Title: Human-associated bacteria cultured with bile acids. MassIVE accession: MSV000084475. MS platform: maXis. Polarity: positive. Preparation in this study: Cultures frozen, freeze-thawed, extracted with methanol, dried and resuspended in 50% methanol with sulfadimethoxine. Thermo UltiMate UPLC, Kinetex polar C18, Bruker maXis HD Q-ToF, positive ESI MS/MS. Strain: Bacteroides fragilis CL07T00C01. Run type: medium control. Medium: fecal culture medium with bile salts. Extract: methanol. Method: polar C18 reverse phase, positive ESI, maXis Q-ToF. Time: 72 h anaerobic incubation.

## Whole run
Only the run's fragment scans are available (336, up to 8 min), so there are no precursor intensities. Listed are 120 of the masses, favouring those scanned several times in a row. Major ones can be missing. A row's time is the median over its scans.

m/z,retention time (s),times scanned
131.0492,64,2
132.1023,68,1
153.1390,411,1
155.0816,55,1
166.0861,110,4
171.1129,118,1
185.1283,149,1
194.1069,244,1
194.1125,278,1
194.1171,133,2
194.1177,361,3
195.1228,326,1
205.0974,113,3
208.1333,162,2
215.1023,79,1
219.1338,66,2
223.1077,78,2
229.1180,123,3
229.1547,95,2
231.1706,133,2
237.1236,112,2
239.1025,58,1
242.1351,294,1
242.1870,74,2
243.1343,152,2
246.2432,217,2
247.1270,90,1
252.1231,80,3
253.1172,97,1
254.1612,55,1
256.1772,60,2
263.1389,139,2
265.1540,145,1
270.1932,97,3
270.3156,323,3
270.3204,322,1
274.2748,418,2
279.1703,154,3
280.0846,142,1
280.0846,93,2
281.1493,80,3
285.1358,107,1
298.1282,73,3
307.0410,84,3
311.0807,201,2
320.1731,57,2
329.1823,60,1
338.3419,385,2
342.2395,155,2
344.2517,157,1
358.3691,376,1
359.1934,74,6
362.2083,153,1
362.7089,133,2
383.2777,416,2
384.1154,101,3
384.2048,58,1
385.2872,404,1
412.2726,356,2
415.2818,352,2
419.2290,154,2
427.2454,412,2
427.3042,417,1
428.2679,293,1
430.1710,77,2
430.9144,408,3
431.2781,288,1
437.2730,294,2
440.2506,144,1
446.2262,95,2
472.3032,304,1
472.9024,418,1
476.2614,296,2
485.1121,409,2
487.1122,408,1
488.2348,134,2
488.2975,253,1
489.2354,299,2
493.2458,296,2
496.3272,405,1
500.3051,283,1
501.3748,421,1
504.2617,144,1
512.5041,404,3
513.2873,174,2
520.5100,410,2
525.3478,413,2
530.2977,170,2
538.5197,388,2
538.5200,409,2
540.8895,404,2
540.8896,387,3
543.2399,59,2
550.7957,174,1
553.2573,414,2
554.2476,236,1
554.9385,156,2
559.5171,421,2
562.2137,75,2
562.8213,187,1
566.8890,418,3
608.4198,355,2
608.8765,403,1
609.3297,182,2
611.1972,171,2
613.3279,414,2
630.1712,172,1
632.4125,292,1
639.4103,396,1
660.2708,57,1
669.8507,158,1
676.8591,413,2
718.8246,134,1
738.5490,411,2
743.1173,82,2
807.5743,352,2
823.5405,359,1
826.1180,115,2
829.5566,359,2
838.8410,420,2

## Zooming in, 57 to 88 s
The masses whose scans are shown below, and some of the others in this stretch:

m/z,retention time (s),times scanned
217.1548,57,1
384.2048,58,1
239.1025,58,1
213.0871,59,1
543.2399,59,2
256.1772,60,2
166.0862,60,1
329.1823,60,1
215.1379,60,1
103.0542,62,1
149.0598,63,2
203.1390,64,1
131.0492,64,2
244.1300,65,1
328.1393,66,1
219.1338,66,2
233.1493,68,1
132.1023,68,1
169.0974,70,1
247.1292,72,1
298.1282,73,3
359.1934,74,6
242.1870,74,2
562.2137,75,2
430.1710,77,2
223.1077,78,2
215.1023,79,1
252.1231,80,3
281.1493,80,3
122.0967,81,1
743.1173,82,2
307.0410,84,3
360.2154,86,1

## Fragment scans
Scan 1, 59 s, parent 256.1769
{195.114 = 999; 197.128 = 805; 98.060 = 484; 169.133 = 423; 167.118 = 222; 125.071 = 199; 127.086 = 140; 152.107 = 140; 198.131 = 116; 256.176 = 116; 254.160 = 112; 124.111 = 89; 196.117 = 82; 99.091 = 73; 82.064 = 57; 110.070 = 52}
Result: Ion formula probably C11H22N5O2+. Estimated probability 0.67.
Fragment ions: m/z 256.176 C11H22N5O2+ precursor; m/z 197.128 C10H17N2O2+ loss of CH5N3; m/z 195.114 C10H15N2O2+ loss of CH7N3; m/z 169.133 C9H17N2O+ loss of C2H5N3O; m/z 167.118 C9H15N2O+ loss of C2H7N3O; m/z 152.107 C9H14NO+; m/z 127.086 C6H11N2O+; m/z 125.071 C6H9N2O+; m/z 124.111 C8H14N+; m/z 99.091 C5H11N2+; m/z 98.060 C5H8NO+; m/z 82.064 C5H8N+
Chance of each structure for C11H21N5O2 [M+H]+: CC(C)C1NC(=O)C(CCCNC(=N)N)NC1=O (in silico): 0.16; none of these: 0.84

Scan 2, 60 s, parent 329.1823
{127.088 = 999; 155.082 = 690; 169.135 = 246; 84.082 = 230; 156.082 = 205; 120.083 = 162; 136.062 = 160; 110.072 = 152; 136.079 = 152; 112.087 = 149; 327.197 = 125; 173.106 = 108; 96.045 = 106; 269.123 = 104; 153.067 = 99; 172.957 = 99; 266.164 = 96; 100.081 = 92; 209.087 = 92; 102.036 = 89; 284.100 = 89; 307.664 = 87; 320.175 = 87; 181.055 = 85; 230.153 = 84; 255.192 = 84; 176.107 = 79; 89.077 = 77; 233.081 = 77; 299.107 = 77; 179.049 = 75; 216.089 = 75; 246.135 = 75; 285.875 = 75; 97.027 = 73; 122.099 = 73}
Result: Ion formula probably C14H25N4O5+. This scan alone may not settle the call.

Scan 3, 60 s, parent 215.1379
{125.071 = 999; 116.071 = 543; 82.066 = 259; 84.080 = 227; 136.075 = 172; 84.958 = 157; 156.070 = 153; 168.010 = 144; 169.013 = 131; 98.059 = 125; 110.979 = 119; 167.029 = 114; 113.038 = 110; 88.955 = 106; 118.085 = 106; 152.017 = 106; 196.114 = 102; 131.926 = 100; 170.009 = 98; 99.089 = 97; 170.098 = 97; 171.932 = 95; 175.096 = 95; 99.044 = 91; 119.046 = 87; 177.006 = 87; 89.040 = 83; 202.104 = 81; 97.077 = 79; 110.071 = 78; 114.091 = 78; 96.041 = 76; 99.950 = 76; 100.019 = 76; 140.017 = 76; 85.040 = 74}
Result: C10H19N2O3+; most likely C10H18N2O3 as [M+H]+. No structure assigned. This scan alone may not settle the call. Estimated probability 0.87.
Fragment ions: m/z 136.075 C8H10NO+; m/z 125.071 C6H9N2O+ loss of C4H10O2; m/z 119.046 C3H7N2O3+ loss of C7H12; m/z 116.071 C5H10NO2+ loss of C5H9NO; m/z 114.091 C6H12NO+; m/z 113.038 C9H5+; m/z 99.044 C5H7O2+; m/z 98.059 C5H8NO+; m/z 85.040 C3H5N2O+; m/z 84.080 C5H10N+; m/z 82.066 C5H8N+
Chance of each structure for C10H18N2O3 [M+H]+: Valylproline, CC(C)C(N)C(=O)N1CCCC1C(=O)O: 0.20; none of these: 0.80

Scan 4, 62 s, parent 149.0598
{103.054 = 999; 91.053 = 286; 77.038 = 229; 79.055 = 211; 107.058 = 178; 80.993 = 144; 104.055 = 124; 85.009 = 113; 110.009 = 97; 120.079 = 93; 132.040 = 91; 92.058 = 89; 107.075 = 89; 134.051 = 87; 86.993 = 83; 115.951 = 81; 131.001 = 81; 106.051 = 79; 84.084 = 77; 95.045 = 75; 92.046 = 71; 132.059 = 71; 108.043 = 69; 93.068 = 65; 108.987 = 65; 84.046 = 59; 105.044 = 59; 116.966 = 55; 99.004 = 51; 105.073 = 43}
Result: C9H9O2+; most likely C9H8O2 as [M+H]+. No structure assigned. Estimated probability 0.83.
Fragment ions: m/z 103.054 C8H7+ loss of CH2O2; m/z 79.055 C6H7+ loss of C3H2O2; m/z 77.038 C6H5+ loss of C3H4O2
Chance of each structure for C9H8O2 [M+H]+: 3-Isochromanone, O=C1Cc2ccccc2CO1: 0.10; 5,6-bis(ethenyl)pyran-2-one, C=Cc1ccc(=O)oc1C=C: 0.04; 3,4-dihydroisocoumarin, O=C1OCCc2ccccc21: 0.04; none of these: 0.82

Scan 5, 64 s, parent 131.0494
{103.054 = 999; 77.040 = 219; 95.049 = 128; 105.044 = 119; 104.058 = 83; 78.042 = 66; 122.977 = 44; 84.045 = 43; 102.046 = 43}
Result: Composition C9H7O+; not identified further. This scan alone may not settle the call. Estimated probability 0.98.
Fragment ions: m/z 103.054 C8H7+ loss of CO

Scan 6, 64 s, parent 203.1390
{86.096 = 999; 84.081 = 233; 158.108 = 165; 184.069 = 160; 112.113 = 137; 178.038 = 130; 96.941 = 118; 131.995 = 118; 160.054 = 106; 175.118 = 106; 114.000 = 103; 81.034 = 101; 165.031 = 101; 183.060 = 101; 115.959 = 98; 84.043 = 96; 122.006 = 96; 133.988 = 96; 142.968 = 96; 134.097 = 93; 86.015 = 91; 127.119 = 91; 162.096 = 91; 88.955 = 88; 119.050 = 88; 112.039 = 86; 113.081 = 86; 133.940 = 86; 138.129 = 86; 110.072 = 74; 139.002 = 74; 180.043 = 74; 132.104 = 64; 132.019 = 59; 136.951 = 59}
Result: C9H19N2O3+; most likely C9H18N2O3 as [M+H]+. No structure assigned. Estimated probability 0.75.
Fragment ions: m/z 112.113 C7H14N+ loss of C2H5NO3; m/z 86.096 C5H12N+; m/z 84.081 C5H10N+; m/z 84.043 C4H6NO+; m/z 81.034 C5H5O+

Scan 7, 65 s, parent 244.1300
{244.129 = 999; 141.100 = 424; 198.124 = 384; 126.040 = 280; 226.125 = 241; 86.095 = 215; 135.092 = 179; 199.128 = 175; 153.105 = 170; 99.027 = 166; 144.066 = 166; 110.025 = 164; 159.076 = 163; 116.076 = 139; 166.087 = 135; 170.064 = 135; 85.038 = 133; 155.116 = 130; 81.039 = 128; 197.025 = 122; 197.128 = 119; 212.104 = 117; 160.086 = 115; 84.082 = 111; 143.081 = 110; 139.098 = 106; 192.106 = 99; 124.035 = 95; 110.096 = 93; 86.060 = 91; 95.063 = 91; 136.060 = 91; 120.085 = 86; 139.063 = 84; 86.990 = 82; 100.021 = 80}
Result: Composition C10H18N3O4+; not identified further. This scan alone may not settle the call.

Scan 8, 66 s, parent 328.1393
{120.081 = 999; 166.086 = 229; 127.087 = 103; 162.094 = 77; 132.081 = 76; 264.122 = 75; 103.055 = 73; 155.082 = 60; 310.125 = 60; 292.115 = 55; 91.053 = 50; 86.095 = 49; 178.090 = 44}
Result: C15H22NO7+; most likely C15H21NO7 as [M+H]+. No structure assigned. Estimated probability 0.81.
Fragment ions: m/z 264.122 C14H18NO4+ loss of CH2O2 + H2O; m/z 166.086 C9H12NO2+; m/z 132.081 C9H10N+; m/z 120.081 C8H10N+

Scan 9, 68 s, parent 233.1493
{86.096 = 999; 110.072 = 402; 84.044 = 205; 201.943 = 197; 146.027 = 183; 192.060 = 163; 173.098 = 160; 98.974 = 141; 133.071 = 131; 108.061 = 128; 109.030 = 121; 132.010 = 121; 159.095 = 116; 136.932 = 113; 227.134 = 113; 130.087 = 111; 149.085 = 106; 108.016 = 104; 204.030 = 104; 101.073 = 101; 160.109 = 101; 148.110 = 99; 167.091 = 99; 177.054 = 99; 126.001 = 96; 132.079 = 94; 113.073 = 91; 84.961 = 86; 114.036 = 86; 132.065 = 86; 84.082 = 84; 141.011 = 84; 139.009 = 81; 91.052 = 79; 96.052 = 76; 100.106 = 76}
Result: C10H21N2O4+; most likely C10H20N2O4 as [M+H]+. No structure assigned.

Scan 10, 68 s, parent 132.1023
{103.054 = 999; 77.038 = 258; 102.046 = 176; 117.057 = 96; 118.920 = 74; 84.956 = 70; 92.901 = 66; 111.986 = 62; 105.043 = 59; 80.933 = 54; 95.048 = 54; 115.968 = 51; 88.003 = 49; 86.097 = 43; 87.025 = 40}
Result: Ion formula probably C6H14NO2+. Much of the strong signal is not assigned to this ion.

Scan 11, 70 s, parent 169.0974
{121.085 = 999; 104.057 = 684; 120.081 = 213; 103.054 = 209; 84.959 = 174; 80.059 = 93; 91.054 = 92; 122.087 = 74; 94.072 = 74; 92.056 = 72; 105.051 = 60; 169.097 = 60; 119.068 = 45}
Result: Ion formula probably C8H13N2O2+. Much of the strong signal is not assigned to this ion.

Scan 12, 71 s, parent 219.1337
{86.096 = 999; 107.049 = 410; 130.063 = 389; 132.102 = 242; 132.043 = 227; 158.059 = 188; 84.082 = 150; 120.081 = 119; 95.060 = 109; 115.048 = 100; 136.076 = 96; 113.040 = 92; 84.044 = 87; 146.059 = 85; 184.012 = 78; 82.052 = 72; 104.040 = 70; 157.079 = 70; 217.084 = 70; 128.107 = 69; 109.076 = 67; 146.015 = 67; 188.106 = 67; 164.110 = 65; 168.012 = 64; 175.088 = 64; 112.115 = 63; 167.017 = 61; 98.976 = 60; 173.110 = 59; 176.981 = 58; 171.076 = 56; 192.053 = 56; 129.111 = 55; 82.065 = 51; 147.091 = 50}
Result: C9H19N2O4+; most likely C9H18N2O4 as [M+H]+. No structure assigned. This scan alone may not settle the call. Estimated probability 0.93.
Fragment ions: m/z 171.076 C7H11N2O3+; m/z 147.091 C9H11N2+; m/z 136.076 C8H10NO+; m/z 132.102 C6H14NO2+ loss of C3H5NO2; m/z 128.107 C7H14NO+ loss of C2H5NO3; m/z 120.081 C8H10N+; m/z 109.076 C6H9N2+; m/z 107.049 C7H7O+; m/z 95.060 C5H7N2+; m/z 86.096 C5H12N+; m/z 84.082 C5H10N+; m/z 84.044 C4H6NO+; m/z 82.065 C5H8N+

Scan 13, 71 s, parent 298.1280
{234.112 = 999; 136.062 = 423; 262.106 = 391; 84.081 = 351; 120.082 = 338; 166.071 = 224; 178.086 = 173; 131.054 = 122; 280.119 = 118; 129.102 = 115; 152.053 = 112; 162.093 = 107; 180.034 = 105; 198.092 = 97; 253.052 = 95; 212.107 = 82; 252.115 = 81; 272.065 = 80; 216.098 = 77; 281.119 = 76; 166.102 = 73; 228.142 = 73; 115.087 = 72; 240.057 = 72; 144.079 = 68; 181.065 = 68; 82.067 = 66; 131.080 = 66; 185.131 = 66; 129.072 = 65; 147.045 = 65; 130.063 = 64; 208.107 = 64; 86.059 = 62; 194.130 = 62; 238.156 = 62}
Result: Ion formula probably C14H20NO6+. Estimated probability 0.79.
Fragment ions: m/z 280.119 C14H18NO5+ loss of H2O; m/z 262.106 C14H16NO4+ loss of 2 H2O; m/z 234.112 C13H16NO3+ loss of CH2O2 + H2O; m/z 198.092 C13H12NO+; m/z 181.065 C13H9O+; m/z 178.086 C10H12NO2+; m/z 166.071 C5H12NO5+; m/z 147.045 C9H7O2+; m/z 120.082 C8H10N+; m/z 84.081 C5H10N+

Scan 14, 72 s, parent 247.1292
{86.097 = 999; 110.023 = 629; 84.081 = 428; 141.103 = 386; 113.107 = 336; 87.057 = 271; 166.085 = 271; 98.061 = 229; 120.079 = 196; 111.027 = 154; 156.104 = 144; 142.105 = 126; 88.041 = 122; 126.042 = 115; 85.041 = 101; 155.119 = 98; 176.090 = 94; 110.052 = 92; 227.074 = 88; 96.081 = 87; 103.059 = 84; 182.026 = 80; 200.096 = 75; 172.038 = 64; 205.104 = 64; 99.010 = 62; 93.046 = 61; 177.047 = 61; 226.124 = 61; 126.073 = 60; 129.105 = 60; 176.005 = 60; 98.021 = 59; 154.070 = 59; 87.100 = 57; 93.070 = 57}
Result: Ion formula probably C10H19N2O5+. Estimated probability 0.57.
Fragment ions: m/z 154.070 C4H12NO5+ loss of C6H7N; m/z 141.103 C7H13N2O+; m/z 126.042 C5H6N2O2+•; m/z 113.107 C6H13N2+; m/z 110.023 C5H4NO2+; m/z 96.081 C6H10N+; m/z 93.070 C7H9+; m/z 93.046 C5H5N2+; m/z 86.097 C5H12N+; m/z 85.041 C3H5N2O+; m/z 84.081 C5H10N+

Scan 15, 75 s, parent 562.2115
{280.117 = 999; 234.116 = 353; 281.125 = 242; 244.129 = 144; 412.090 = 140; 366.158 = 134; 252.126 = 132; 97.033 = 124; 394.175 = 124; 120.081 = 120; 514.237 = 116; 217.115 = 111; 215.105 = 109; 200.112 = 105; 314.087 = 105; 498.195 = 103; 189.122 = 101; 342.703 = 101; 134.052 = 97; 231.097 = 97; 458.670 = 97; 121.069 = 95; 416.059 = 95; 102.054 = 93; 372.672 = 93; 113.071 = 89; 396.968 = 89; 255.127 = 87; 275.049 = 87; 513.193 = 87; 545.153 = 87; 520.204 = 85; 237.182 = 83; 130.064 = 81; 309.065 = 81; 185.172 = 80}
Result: Ion formula probably C24H36NO14+. This scan alone may not settle the call.

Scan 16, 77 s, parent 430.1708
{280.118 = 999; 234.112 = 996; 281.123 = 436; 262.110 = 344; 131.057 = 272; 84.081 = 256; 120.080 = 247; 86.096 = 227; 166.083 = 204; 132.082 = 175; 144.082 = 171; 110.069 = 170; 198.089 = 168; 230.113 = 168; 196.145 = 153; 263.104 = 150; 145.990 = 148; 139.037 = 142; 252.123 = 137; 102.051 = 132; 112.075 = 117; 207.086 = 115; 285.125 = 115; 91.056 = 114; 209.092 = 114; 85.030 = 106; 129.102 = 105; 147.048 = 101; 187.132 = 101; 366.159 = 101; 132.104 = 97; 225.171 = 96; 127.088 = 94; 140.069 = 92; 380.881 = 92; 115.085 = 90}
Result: C19H28NO10+; most likely C19H27NO10 as [M+H]+. No structure assigned. This scan alone may not settle the call. Estimated probability 0.91.
Fragment ions: m/z 280.118 C14H18NO5+; m/z 252.123 C13H18NO4+; m/z 234.112 C13H16NO3+; m/z 207.086 C8H15O6+; m/z 198.089 C10H14O4+•; m/z 187.132 C10H19O3+; m/z 120.080 C8H10N+; m/z 112.075 C6H10NO+; m/z 86.096 C5H12N+; m/z 84.081 C5H10N+

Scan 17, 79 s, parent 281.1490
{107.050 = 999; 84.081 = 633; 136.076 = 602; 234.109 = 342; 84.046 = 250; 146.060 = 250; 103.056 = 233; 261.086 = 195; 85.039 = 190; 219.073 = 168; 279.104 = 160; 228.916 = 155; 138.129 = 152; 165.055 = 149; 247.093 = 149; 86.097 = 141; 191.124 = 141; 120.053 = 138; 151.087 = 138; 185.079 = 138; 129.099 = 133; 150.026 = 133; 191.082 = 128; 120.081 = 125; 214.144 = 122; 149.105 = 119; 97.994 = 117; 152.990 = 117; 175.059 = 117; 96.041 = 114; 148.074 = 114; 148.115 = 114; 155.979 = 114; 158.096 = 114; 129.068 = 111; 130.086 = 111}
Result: C14H21N2O4+; most likely C14H20N2O4 as [M+H]+. No structure assigned. This scan alone may not settle the call. Estimated probability 0.83.
Fragment ions: m/z 214.144 C11H20NO3+ loss of C3HNO; m/z 191.082 C10H11N2O2+ loss of C4H10O2; m/z 165.055 C9H9O3+; m/z 158.096 C11H12N+; m/z 151.087 C8H11N2O+; m/z 146.060 C9H8NO+; m/z 136.076 C8H10NO+; m/z 130.086 C6H12NO2+; m/z 120.081 C8H10N+; m/z 107.050 C7H7O+; m/z 86.097 C5H12N+; m/z 85.039 C3H5N2O+; m/z 84.081 C5H10N+

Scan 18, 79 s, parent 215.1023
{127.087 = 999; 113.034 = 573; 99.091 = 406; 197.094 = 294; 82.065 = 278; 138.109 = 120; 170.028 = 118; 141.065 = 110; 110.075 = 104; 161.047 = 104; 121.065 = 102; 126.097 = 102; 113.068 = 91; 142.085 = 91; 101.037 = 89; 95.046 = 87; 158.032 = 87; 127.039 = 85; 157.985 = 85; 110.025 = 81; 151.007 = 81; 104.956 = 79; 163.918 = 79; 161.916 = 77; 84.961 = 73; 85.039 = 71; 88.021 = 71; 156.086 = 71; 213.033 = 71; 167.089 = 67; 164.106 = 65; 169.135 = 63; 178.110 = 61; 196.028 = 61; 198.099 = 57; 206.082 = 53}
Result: Ion formula probably C9H15N2O4+. Estimated probability 0.82.
Fragment ions: m/z 161.047 C9H7NO2+•; m/z 141.065 C6H9N2O2+ loss of C3H6O2; m/z 127.087 C6H11N2O+ loss of C3H4O3; m/z 127.039 C6H7O3+ loss of C3H8N2O; m/z 121.065 C8H9O+ loss of CH6N2O3; m/z 113.034 C4H5N2O2+; m/z 99.091 C5H11N2+; m/z 85.039 C3H5N2O+; m/z 82.065 C5H8N+

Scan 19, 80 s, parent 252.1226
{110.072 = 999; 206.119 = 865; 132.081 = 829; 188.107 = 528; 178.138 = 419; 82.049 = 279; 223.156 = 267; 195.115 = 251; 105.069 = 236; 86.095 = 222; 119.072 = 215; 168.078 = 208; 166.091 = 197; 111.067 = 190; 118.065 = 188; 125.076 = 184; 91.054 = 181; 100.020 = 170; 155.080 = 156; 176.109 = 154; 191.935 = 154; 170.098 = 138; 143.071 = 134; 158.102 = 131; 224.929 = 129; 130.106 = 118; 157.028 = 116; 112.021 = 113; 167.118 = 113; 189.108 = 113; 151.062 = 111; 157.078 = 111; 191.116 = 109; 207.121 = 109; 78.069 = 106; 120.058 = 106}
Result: C13H18NO4+; most likely C13H17NO4 as [M+H]+. No structure assigned.

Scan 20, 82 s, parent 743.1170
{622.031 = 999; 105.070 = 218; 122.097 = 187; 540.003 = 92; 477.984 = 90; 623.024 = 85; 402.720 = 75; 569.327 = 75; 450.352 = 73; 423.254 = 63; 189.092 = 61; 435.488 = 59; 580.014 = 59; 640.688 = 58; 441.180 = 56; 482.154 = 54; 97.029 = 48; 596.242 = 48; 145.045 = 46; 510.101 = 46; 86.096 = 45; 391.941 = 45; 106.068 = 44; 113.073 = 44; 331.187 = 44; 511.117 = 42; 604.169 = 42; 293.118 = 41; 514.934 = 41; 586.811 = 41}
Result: Low-mass fragments fit 122.097 C8H12N+, 105.070 C8H9+.

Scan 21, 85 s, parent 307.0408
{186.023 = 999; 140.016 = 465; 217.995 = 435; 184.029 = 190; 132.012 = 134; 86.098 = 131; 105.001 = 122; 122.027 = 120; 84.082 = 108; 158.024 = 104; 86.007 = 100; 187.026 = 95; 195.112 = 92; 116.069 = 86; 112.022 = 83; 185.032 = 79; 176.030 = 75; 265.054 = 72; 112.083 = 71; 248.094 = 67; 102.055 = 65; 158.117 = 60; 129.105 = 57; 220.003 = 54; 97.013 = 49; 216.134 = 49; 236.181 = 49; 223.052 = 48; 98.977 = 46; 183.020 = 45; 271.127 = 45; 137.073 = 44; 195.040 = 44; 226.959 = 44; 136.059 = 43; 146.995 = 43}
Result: Ion formula probably C10H15N2O5S2+. This scan alone may not settle the call. Estimated probability 0.69.
Fragment ions: m/z 217.995 C7H8NO3S2+ loss of C3H7NO2; m/z 195.112 C10H15N2O2+; m/z 195.040 C8H7N2O4+; m/z 186.023 C7H8NO3S+; m/z 140.016 C6H6NOS+; m/z 136.059 C4H10NO4+; m/z 132.012 C4H6NO2S+; m/z 122.027 C3H8NO2S+; m/z 112.022 C5H6NS+; m/z 105.001 C3H5O2S+; m/z 102.055 C4H8NO2+; m/z 86.007 C3H4NS+

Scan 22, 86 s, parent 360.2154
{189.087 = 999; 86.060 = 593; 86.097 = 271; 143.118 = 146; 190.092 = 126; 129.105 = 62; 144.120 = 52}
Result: C16H30N3O6+; most likely C16H29N3O6 as [M+H]+. No structure assigned. This scan alone may not settle the call. Estimated probability 0.70.
Fragment ions: m/z 189.087 C7H13N2O4+; m/z 143.118 C7H15N2O+; m/z 86.097 C5H12N+; m/z 86.060 C4H8NO+
Chance of each structure for C16H29N3O6 [M+H]+: Ile-Val-Glu, CCC(C)C(N)C(=O)NC(C(=O)NC(CCC(=O)O)C(=O)O)C(C)C: 0.17; Leu-Val-Glu, CC(C)CC(N)C(=O)NC(C(=O)NC(CCC(=O)O)C(=O)O)C(C)C: 0.11; Val-Ile-Glu, CCC(C)C(NC(=O)C(N)C(C)C)C(=O)NC(CCC(=O)O)C(=O)O: 0.08; Val-Leu-Glu, CC(C)CC(NC(=O)C(N)C(C)C)C(=O)NC(CCC(=O)O)C(=O)O: 0.04; none of these: 0.60

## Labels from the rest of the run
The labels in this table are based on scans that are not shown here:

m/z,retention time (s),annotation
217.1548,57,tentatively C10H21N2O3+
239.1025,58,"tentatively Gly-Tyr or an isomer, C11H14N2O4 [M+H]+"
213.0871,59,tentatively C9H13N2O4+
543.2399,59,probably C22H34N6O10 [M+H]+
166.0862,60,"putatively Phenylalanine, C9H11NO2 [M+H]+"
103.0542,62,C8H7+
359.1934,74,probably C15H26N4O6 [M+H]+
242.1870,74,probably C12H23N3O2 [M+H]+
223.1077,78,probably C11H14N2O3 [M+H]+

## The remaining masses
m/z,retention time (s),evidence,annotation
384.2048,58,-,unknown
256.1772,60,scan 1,tentatively C11H22N5O2+
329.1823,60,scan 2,tentatively C14H25N4O5+
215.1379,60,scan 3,probably C10H18N2O3 [M+H]+
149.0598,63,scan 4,probably C9H8O2 [M+H]+
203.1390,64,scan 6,probably C9H18N2O3 [M+H]+
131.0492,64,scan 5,probably C9H7O+
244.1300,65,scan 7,probably C10H18N3O4+
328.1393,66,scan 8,probably C15H21NO7 [M+H]+
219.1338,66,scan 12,probably C9H18N2O4 [M+H]+
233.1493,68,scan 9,probably C10H20N2O4 [M+H]+
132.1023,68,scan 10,tentatively C6H14NO2+ (the spectrum may be mixed)
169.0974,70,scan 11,tentatively C8H13N2O2+ (the spectrum may be mixed)
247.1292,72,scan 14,tentatively C10H19N2O5+
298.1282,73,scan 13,tentatively C14H20NO6+
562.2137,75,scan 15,tentatively C24H36NO14+
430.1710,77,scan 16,probably C19H27NO10 [M+H]+
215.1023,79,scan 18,tentatively C9H15N2O4+
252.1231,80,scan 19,probably C13H17NO4 [M+H]+
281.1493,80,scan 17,probably C14H20N2O4 [M+H]+
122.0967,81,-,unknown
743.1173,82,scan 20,unknown
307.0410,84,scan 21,tentatively C10H15N2O5S2+
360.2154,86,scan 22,probably C16H29N3O6 [M+H]+